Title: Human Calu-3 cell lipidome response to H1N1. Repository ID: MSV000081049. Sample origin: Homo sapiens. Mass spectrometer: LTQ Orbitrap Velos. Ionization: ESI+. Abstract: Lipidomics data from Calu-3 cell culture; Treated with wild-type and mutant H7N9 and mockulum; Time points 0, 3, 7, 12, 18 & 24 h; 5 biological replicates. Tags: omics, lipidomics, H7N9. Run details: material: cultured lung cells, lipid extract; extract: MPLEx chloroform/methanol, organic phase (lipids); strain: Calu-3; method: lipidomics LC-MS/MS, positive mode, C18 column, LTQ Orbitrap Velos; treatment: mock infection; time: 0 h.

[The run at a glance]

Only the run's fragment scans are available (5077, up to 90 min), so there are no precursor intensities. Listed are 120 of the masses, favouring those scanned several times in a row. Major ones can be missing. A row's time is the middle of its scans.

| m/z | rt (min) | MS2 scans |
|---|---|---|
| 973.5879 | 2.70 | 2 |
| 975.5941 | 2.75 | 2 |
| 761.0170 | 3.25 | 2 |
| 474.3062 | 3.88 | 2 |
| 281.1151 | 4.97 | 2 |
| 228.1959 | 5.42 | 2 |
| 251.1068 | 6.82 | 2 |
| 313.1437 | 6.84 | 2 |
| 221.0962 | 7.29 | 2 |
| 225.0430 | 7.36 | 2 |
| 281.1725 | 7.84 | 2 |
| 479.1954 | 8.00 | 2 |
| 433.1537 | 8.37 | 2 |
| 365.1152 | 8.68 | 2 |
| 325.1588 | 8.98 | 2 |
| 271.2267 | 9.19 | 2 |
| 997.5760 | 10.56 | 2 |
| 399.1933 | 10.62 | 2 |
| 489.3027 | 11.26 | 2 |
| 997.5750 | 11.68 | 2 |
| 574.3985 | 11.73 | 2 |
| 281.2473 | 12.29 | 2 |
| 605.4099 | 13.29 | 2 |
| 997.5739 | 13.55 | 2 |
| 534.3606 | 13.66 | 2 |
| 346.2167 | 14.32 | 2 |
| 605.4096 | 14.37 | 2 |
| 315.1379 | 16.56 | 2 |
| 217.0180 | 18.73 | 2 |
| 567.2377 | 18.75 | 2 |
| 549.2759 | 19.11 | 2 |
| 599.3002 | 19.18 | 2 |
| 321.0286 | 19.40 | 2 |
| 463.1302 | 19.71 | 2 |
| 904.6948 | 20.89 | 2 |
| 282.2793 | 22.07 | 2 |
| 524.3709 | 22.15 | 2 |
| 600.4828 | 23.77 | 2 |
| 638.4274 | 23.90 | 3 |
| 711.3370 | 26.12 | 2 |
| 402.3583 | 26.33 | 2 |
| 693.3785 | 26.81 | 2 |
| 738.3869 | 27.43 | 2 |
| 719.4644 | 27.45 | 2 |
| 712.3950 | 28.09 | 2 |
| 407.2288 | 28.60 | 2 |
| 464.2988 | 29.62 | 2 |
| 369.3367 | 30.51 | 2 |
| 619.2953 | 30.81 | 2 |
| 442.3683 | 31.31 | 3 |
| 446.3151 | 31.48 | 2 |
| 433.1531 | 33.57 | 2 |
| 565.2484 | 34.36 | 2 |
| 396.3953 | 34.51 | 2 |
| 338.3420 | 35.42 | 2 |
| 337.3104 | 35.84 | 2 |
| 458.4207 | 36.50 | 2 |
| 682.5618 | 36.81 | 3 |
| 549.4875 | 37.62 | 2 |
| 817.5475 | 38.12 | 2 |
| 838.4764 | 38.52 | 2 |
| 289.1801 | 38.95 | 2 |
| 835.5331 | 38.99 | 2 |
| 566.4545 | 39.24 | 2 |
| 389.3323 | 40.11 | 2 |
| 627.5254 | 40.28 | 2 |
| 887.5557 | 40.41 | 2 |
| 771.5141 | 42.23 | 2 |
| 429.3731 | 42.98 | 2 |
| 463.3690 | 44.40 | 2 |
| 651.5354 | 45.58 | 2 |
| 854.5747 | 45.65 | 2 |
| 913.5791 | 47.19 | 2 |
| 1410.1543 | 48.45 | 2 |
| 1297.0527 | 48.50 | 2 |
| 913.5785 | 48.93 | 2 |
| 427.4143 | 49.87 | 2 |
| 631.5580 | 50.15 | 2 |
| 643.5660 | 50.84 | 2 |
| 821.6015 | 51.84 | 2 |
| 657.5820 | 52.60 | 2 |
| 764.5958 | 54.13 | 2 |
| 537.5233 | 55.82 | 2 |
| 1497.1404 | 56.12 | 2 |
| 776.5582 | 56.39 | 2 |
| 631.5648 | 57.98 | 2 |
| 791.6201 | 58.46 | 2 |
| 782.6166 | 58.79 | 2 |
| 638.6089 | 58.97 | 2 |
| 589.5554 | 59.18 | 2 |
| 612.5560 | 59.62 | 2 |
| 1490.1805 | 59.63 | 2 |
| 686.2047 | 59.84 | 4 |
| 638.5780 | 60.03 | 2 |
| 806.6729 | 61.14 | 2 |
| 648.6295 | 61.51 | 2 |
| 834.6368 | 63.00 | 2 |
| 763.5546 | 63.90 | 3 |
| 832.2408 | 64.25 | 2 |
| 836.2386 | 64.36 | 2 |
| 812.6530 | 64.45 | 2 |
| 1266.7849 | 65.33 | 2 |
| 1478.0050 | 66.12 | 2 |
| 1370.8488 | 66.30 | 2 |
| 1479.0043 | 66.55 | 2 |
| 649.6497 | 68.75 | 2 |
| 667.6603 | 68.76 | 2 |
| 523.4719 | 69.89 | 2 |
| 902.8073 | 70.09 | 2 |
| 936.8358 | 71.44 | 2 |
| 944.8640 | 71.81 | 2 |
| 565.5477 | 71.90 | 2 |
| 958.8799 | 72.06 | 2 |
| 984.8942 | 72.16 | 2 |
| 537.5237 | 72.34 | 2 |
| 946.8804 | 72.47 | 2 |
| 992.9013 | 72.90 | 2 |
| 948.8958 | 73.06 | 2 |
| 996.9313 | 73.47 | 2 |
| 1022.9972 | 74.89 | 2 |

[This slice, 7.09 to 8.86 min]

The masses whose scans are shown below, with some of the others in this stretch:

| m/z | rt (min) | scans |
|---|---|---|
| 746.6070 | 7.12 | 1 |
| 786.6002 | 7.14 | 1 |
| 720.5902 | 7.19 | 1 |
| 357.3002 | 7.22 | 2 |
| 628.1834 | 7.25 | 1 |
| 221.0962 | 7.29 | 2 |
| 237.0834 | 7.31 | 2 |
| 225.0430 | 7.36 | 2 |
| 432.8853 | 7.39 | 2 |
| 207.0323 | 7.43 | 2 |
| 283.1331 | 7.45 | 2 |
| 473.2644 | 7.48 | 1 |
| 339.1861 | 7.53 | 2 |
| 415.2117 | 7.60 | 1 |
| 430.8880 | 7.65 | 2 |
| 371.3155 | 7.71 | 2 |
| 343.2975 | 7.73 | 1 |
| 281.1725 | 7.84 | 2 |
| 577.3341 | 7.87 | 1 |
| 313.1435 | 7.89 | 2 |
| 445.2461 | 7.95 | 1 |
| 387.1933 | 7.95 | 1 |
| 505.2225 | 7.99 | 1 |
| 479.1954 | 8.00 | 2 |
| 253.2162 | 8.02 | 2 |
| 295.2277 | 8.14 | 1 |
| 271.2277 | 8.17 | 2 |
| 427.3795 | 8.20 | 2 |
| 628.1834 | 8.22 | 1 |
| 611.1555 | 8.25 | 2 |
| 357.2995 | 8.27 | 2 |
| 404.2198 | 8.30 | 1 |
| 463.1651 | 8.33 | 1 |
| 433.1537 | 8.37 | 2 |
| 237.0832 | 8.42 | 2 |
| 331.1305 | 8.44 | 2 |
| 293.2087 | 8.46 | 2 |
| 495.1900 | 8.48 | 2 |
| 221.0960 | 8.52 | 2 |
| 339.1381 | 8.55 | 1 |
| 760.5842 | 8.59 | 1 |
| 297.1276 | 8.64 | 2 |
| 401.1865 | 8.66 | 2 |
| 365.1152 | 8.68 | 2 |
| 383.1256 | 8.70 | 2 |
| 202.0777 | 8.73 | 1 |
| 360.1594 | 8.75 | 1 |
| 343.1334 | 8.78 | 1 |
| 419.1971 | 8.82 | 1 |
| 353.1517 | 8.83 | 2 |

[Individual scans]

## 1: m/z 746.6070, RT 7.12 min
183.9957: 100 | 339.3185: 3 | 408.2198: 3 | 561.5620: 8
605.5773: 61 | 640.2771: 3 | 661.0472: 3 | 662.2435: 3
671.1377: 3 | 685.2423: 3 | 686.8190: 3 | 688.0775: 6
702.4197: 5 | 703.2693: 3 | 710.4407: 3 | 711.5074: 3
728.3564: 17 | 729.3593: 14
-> Tentative composition C42H85NO7P+.

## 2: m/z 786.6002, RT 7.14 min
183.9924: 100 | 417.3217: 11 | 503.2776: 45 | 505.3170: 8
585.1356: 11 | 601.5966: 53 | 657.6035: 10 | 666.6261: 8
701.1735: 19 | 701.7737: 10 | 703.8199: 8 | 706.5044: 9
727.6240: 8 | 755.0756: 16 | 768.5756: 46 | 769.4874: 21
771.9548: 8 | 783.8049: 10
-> Tentative composition C44H85NO8P+.

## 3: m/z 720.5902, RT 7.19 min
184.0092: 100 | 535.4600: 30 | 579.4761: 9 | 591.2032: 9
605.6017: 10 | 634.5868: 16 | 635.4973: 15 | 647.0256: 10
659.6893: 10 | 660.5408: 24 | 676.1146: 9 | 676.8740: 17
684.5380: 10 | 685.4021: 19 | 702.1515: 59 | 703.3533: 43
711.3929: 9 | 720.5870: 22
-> Tentative composition C40H83NO7P+. Much of the strong signal is not assigned to this ion.

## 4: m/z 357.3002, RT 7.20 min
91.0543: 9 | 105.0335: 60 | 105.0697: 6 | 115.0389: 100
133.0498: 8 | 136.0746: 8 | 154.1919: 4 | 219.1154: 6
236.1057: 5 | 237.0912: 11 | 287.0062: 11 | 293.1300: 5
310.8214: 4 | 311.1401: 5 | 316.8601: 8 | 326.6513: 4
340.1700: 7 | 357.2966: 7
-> Likely formula C21H40O4 ([M+H]+, ion C21H41O4+). Class: Fatty Acyls. This scan alone may not settle the call.
Annotated peaks:
357.2966 precursor
133.0498 C5H9O4+
115.0389 C5H7O3+
105.0697 C8H9+
105.0335 C7H5O+
91.0543 C7H7+

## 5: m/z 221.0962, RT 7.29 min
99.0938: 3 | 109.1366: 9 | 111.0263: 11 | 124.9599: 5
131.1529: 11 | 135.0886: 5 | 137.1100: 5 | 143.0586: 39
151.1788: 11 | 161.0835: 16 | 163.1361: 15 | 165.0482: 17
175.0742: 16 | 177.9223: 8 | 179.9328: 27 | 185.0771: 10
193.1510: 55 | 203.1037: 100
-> Composition C16H13O+; not identified further. This scan alone may not settle the call. Much of the strong signal is not assigned to this ion.

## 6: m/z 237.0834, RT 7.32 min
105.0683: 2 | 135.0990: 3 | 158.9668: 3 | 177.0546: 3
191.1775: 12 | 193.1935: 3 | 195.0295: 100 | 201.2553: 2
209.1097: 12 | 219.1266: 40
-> Likely inorganic or metal-containing ion. This scan alone may not settle the call.

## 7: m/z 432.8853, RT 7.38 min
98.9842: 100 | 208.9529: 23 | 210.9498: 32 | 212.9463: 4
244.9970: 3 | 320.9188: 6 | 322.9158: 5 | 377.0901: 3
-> Likely inorganic or metal-containing ion.

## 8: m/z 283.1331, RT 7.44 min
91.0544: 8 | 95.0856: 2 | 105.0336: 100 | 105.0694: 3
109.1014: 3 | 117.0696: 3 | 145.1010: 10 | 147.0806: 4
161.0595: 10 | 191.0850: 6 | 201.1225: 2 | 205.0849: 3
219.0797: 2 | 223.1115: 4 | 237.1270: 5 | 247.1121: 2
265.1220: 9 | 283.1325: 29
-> Composition C18H19O3+; not identified further.
Annotated peaks:
283.1325 precursor
265.1220 C18H17O2+ loss of H2O
237.1270 C17H17O+ loss of CH2O2
223.1115 C16H15O+ loss of C2H4O2
191.0850 C15H11+ loss of C3H8O3
161.0595 C10H9O2+
145.1010 C11H13+
105.0336 C7H5O+
91.0544 C7H7+

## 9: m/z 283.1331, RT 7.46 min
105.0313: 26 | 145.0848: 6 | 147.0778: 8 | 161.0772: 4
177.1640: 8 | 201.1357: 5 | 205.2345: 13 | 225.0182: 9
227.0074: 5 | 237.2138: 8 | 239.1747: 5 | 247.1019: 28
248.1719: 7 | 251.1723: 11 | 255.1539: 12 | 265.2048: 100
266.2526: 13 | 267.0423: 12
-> Composition C18H19O3+; not identified further. This scan alone may not settle the call. Much of the strong signal is not assigned to this ion.

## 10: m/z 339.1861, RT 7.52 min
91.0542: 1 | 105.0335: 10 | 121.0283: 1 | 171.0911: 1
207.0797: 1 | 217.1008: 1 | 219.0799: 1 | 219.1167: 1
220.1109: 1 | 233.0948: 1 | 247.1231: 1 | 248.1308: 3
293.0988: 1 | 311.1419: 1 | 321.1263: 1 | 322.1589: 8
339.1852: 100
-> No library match. Candidate ion formulas, none certain: C16H27N4O2S+, score 0.19. Precursor loses NH3 to 322.1589. Small ions: 91.0542 C7H7+.

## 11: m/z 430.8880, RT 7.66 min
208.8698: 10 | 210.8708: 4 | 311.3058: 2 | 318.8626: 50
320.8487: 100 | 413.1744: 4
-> Likely inorganic or metal-containing ion. This scan alone may not settle the call.

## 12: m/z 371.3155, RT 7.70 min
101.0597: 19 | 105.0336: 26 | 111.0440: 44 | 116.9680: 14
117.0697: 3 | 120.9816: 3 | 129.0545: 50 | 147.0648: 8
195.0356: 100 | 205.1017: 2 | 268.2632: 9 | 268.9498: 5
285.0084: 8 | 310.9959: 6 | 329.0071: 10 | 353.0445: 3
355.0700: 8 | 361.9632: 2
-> Composition C22H43O4+; not identified further. Class: Fatty Acyls.
Annotated peaks:
147.0648 C6H11O4+
129.0545 C6H9O3+
111.0440 C6H7O2+
105.0336 C7H5O+
101.0597 C5H9O2+

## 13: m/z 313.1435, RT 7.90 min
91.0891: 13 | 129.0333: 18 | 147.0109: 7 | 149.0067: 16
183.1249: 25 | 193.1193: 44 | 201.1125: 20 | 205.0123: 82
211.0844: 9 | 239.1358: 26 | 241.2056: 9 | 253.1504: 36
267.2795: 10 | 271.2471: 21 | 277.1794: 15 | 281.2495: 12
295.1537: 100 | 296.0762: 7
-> Composition C19H21O4+; not identified further. This scan alone may not settle the call. Much of the strong signal is not assigned to this ion.

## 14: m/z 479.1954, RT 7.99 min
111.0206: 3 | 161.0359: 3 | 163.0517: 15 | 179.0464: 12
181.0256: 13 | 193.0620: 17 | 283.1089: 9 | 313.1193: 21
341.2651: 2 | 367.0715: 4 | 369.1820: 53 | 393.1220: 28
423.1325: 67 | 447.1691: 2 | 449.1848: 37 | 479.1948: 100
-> Tentative composition C21H37O8P2+.
Annotated peaks:
479.1948 precursor
449.1848 C20H35O7P2+ loss of CH2O
423.1325 C17H29O8P2+ loss of C4H8
393.1220 C16H27O7P2+ loss of C5H10O
369.1820 C19H30O5P+
367.0715 C13H21O8P2+
313.1193 C15H22O5P+
283.1089 C14H20O4P+
193.0620 C7H14O4P+
181.0256 C5H10O5P+
179.0464 C6H12O4P+
163.0517 C6H12O3P+
161.0359 C6H10O3P+
111.0206 C2H8O3P+

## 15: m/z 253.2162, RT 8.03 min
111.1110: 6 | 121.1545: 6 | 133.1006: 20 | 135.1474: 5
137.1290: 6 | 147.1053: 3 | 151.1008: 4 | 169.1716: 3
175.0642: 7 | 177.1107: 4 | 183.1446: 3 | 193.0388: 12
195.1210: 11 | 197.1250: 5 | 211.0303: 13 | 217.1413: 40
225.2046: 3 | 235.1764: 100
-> Tentative composition C16H29O2+. Much of the strong signal is not assigned to this ion.

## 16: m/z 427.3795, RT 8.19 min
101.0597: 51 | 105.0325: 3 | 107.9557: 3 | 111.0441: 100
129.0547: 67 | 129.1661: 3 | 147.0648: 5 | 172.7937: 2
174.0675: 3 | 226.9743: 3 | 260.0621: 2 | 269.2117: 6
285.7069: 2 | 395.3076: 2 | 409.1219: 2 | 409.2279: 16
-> Likely formula C26H50O4 ([M+H]+, ion C26H51O4+). Class: Fatty Acyls.
Ranked candidates for C26H50O4 [M+H]+:
bis(8-methylnonyl) hexanedioate, CC(C)CCCCCCCOC(=O)CCCCC(=O)OCCCCCCCC(C)C 21%
didecyl hexanedioate, CCCCCCCCCCOC(=O)CCCCC(=O)OCCCCCCCCCC 8%
bis(5-methyl-2-propan-2-ylhexyl) hexanedioate, CC(C)CCC(COC(=O)CCCCC(=O)OCC(CCC(C)C)C(C)C)C(C)C 3%
something else 68%
Annotated peaks:
269.2117 C16H29O3+
147.0648 C6H11O4+
129.0547 C6H9O3+
111.0441 C6H7O2+
101.0597 C5H9O2+

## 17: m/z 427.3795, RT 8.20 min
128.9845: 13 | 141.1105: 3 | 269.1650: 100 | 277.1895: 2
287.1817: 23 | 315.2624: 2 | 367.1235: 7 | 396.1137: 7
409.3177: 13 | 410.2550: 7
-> Composition C26H51O4+; not identified further. This scan alone may not settle the call. Much of the strong signal is not assigned to this ion.

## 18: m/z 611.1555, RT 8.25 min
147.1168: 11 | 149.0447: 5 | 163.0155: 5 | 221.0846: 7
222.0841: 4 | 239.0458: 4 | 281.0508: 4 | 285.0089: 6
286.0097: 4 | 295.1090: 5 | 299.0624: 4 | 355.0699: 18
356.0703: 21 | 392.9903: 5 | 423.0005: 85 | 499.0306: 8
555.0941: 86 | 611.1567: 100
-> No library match. Formula: undetermined. Precursor loses C4H8 to 555.0941. Small ions: 149.0447 C5H9O5+, 147.1168 C11H15+.

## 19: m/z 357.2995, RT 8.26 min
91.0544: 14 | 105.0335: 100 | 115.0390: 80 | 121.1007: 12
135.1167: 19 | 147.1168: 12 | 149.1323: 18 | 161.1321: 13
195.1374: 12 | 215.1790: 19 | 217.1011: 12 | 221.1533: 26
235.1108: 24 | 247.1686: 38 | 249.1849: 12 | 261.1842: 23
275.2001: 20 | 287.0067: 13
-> Tentative composition C21H41O4+.
Annotated peaks:
195.1374 C12H19O2+
161.1321 C12H17+
149.1323 C11H17+
147.1168 C11H15+
135.1167 C10H15+
121.1007 C9H13+
115.0390 C5H7O3+
105.0335 C7H5O+
91.0544 C7H7+

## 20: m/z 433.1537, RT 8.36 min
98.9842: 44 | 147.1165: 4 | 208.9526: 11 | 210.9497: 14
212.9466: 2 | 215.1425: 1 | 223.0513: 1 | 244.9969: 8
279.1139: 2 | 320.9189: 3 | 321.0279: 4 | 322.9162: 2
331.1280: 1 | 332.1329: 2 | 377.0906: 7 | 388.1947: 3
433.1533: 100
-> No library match. Formula: undetermined. Precursor loses C4H8 to 377.0906. Small ions: 147.1165 C11H15+.

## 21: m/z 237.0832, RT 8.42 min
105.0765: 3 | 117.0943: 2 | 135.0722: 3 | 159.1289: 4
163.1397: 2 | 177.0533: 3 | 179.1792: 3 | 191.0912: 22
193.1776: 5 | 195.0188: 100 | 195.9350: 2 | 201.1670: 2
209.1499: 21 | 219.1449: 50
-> Likely inorganic or metal-containing ion. This scan alone may not settle the call.

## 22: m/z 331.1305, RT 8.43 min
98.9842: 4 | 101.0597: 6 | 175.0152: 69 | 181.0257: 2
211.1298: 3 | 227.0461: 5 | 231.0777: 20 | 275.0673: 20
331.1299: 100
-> Tentative composition C15H24O6P+.
Ranked candidates for C15H23O6P [M+H]+:
CCCCOP(=O)(OCC1(CO)COC1)Oc1ccccc1 (in silico) 15%
something else 85%
Annotated peaks:
331.1299 precursor
275.0673 C11H16O6P+ loss of C4H8
231.0777 C10H16O4P+
227.0461 C10H12O4P+
175.0152 C6H8O4P+
101.0597 C5H9O2+
98.9842 H4O4P+

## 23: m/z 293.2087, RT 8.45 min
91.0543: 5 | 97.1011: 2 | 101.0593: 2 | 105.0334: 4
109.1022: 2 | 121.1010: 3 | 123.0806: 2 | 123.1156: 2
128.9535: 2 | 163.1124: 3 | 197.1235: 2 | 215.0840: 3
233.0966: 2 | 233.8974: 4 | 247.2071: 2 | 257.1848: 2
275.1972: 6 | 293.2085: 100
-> Tentative composition C16H30NaO3+. This ion alone may not settle the call.

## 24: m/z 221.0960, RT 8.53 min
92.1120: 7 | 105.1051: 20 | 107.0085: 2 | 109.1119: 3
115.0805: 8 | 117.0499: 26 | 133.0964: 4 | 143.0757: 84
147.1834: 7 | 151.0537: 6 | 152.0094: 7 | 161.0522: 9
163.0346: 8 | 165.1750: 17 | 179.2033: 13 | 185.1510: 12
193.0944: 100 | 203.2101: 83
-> Composition C16H13O+; not identified further. This scan alone may not settle the call. Much of the strong signal is not assigned to this ion.

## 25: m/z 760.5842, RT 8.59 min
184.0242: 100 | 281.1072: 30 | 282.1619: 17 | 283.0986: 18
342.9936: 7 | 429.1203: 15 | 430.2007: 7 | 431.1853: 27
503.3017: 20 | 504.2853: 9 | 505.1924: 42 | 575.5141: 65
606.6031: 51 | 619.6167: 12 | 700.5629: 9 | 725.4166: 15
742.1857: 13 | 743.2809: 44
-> A weak lead: PC 34:1, C42H82NO8P, [M+H]+.

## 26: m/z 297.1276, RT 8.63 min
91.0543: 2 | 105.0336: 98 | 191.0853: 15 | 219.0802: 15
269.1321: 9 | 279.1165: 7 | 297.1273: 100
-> Composition C22H17O+; not identified further.
Ranked candidates:
O=C(C(=C=Cc1ccccc1)c1ccccc1)c1ccccc1 as [M+H]+ (in silico) 7%
4-hydroxy-1,4,4-triphenylbut-2-en-1-one, O=C(C=CC(O)(c1ccccc1)c1ccccc1)c1ccccc1 as [M+H-H2O]+ 6%
something else 87%
Annotated peaks:
297.1273 precursor
279.1165 C22H15+ loss of H2O
269.1321 C21H17+ loss of CO
219.0802 C16H11O+ loss of C6H6
191.0853 C15H11+
105.0336 C7H5O+

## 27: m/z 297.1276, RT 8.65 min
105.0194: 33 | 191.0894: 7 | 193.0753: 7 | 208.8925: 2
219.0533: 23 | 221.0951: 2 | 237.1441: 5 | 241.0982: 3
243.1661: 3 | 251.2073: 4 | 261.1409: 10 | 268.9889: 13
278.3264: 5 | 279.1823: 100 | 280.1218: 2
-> Composition C22H17O+; not identified further. This scan alone may not settle the call. Much of the strong signal is not assigned to this ion.

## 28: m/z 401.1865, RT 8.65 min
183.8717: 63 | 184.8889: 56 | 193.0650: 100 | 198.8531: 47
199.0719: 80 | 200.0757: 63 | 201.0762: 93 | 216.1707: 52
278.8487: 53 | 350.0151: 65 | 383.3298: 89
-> Tentative composition C25H25N2O3+. This scan alone may not settle the call.

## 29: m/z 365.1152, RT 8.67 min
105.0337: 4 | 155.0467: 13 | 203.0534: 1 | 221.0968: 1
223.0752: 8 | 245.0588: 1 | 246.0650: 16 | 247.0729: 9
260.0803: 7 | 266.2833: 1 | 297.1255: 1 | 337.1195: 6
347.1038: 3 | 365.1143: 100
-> Tentative composition C23H18NaO3+. This ion alone may not settle the call.
Annotated peaks:
365.1143 precursor
347.1038 C23H16NaO2+ loss of H2O
337.1195 C22H18NaO2+ loss of CO
260.0803 C16H13NaO2+•
247.0729 C15H12NaO2+
246.0650 C15H11NaO2+•
223.0752 C15H11O2+
221.0968 C16H13O+
155.0467 C9H8NaO+
105.0337 C7H5O+

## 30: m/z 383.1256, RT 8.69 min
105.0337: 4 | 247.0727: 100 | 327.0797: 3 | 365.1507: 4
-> Likely formula C23H20O4 ([M+Na]+, ion C23H20NaO4+).
Annotated peaks:
247.0727 C15H12NaO2+

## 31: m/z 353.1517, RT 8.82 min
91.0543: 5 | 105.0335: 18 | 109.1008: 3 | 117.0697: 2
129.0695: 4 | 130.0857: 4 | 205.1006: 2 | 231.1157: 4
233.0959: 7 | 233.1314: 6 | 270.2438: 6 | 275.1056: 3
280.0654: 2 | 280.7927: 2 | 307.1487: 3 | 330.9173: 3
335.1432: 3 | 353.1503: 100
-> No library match. Candidate ion formulas, none certain: C17H25N2O4S+, score 0.28. Precursor loses C6H6 to 275.1056. Small ions: 129.0695 C10H9+, 117.0697 C9H9+, 109.1008 C8H13+, 91.0543 C7H7+. Commonly read as 91.0543 (benzyl or tropylium), though other structures fit.

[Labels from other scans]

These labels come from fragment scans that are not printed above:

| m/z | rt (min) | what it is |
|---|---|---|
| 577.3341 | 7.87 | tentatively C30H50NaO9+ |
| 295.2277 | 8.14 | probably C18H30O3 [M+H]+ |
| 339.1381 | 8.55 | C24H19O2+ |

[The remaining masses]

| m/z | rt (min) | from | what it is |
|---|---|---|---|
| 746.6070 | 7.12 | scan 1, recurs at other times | tentatively C42H85NO7P+ (perhaps background, or a peak's tail) |
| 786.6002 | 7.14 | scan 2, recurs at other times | tentatively C44H85NO8P+ (perhaps background, or a peak's tail) |
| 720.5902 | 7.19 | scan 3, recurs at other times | tentatively C40H83NO7P+ (the spectrum may be mixed) (perhaps background, or a peak's tail) |
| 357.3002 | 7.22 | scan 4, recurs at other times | probably C21H40O4 [M+H]+ (perhaps background, or a peak's tail) |
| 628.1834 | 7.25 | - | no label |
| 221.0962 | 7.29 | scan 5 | probably C16H13O+ (the spectrum may be mixed) |
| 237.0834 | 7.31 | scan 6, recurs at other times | probably an inorganic or metal-containing ion (perhaps background, or a peak's tail) |
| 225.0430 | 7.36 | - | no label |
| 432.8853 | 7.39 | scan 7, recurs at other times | probably an inorganic or metal-containing ion (perhaps background, or a peak's tail) |
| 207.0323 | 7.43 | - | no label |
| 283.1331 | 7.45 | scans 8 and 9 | C18H19O3+ |
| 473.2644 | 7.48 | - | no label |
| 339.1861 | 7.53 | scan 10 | no label |
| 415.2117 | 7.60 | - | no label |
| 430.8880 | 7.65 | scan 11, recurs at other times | probably an inorganic or metal-containing ion (perhaps background, or a peak's tail) |
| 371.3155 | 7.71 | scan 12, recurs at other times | C22H43O4+ (perhaps background, or a peak's tail) |
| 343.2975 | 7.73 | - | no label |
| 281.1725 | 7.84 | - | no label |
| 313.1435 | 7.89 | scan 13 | probably C19H21O4+ (the spectrum may be mixed) |
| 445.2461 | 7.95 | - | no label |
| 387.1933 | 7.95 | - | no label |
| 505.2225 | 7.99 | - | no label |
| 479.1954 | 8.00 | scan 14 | tentatively C21H37O8P2+ |
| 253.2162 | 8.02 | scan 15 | tentatively C16H29O2+ (the spectrum may be mixed) |
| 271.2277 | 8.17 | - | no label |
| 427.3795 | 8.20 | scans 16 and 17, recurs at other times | probably C26H50O4 [M+H]+ (perhaps background, or a peak's tail) |
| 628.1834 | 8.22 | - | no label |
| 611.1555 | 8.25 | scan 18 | no label |
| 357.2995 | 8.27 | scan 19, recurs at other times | tentatively C21H41O4+ (perhaps background, or a peak's tail) |
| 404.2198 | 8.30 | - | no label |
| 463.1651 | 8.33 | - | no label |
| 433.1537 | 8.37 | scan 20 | no label |
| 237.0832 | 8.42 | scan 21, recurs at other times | probably an inorganic or metal-containing ion (perhaps background, or a peak's tail) |
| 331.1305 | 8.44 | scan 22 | tentatively C15H24O6P+ |
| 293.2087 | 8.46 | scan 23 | tentatively C16H30NaO3+ |
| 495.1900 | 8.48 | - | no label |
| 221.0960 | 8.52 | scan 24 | probably C16H13O+ (the spectrum may be mixed) |
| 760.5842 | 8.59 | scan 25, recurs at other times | tentatively PC 34:1, C42H82NO8P [M+H]+ (perhaps background, or a peak's tail) |
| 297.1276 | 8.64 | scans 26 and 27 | C22H17O+ |
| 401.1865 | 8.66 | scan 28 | tentatively C25H25N2O3+ |
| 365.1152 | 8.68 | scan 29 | tentatively C23H18NaO3+ |
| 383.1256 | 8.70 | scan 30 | probably C23H20O4 [M+Na]+ |
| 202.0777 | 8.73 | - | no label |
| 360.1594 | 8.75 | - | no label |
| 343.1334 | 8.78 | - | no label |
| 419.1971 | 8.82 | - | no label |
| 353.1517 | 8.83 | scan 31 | no label |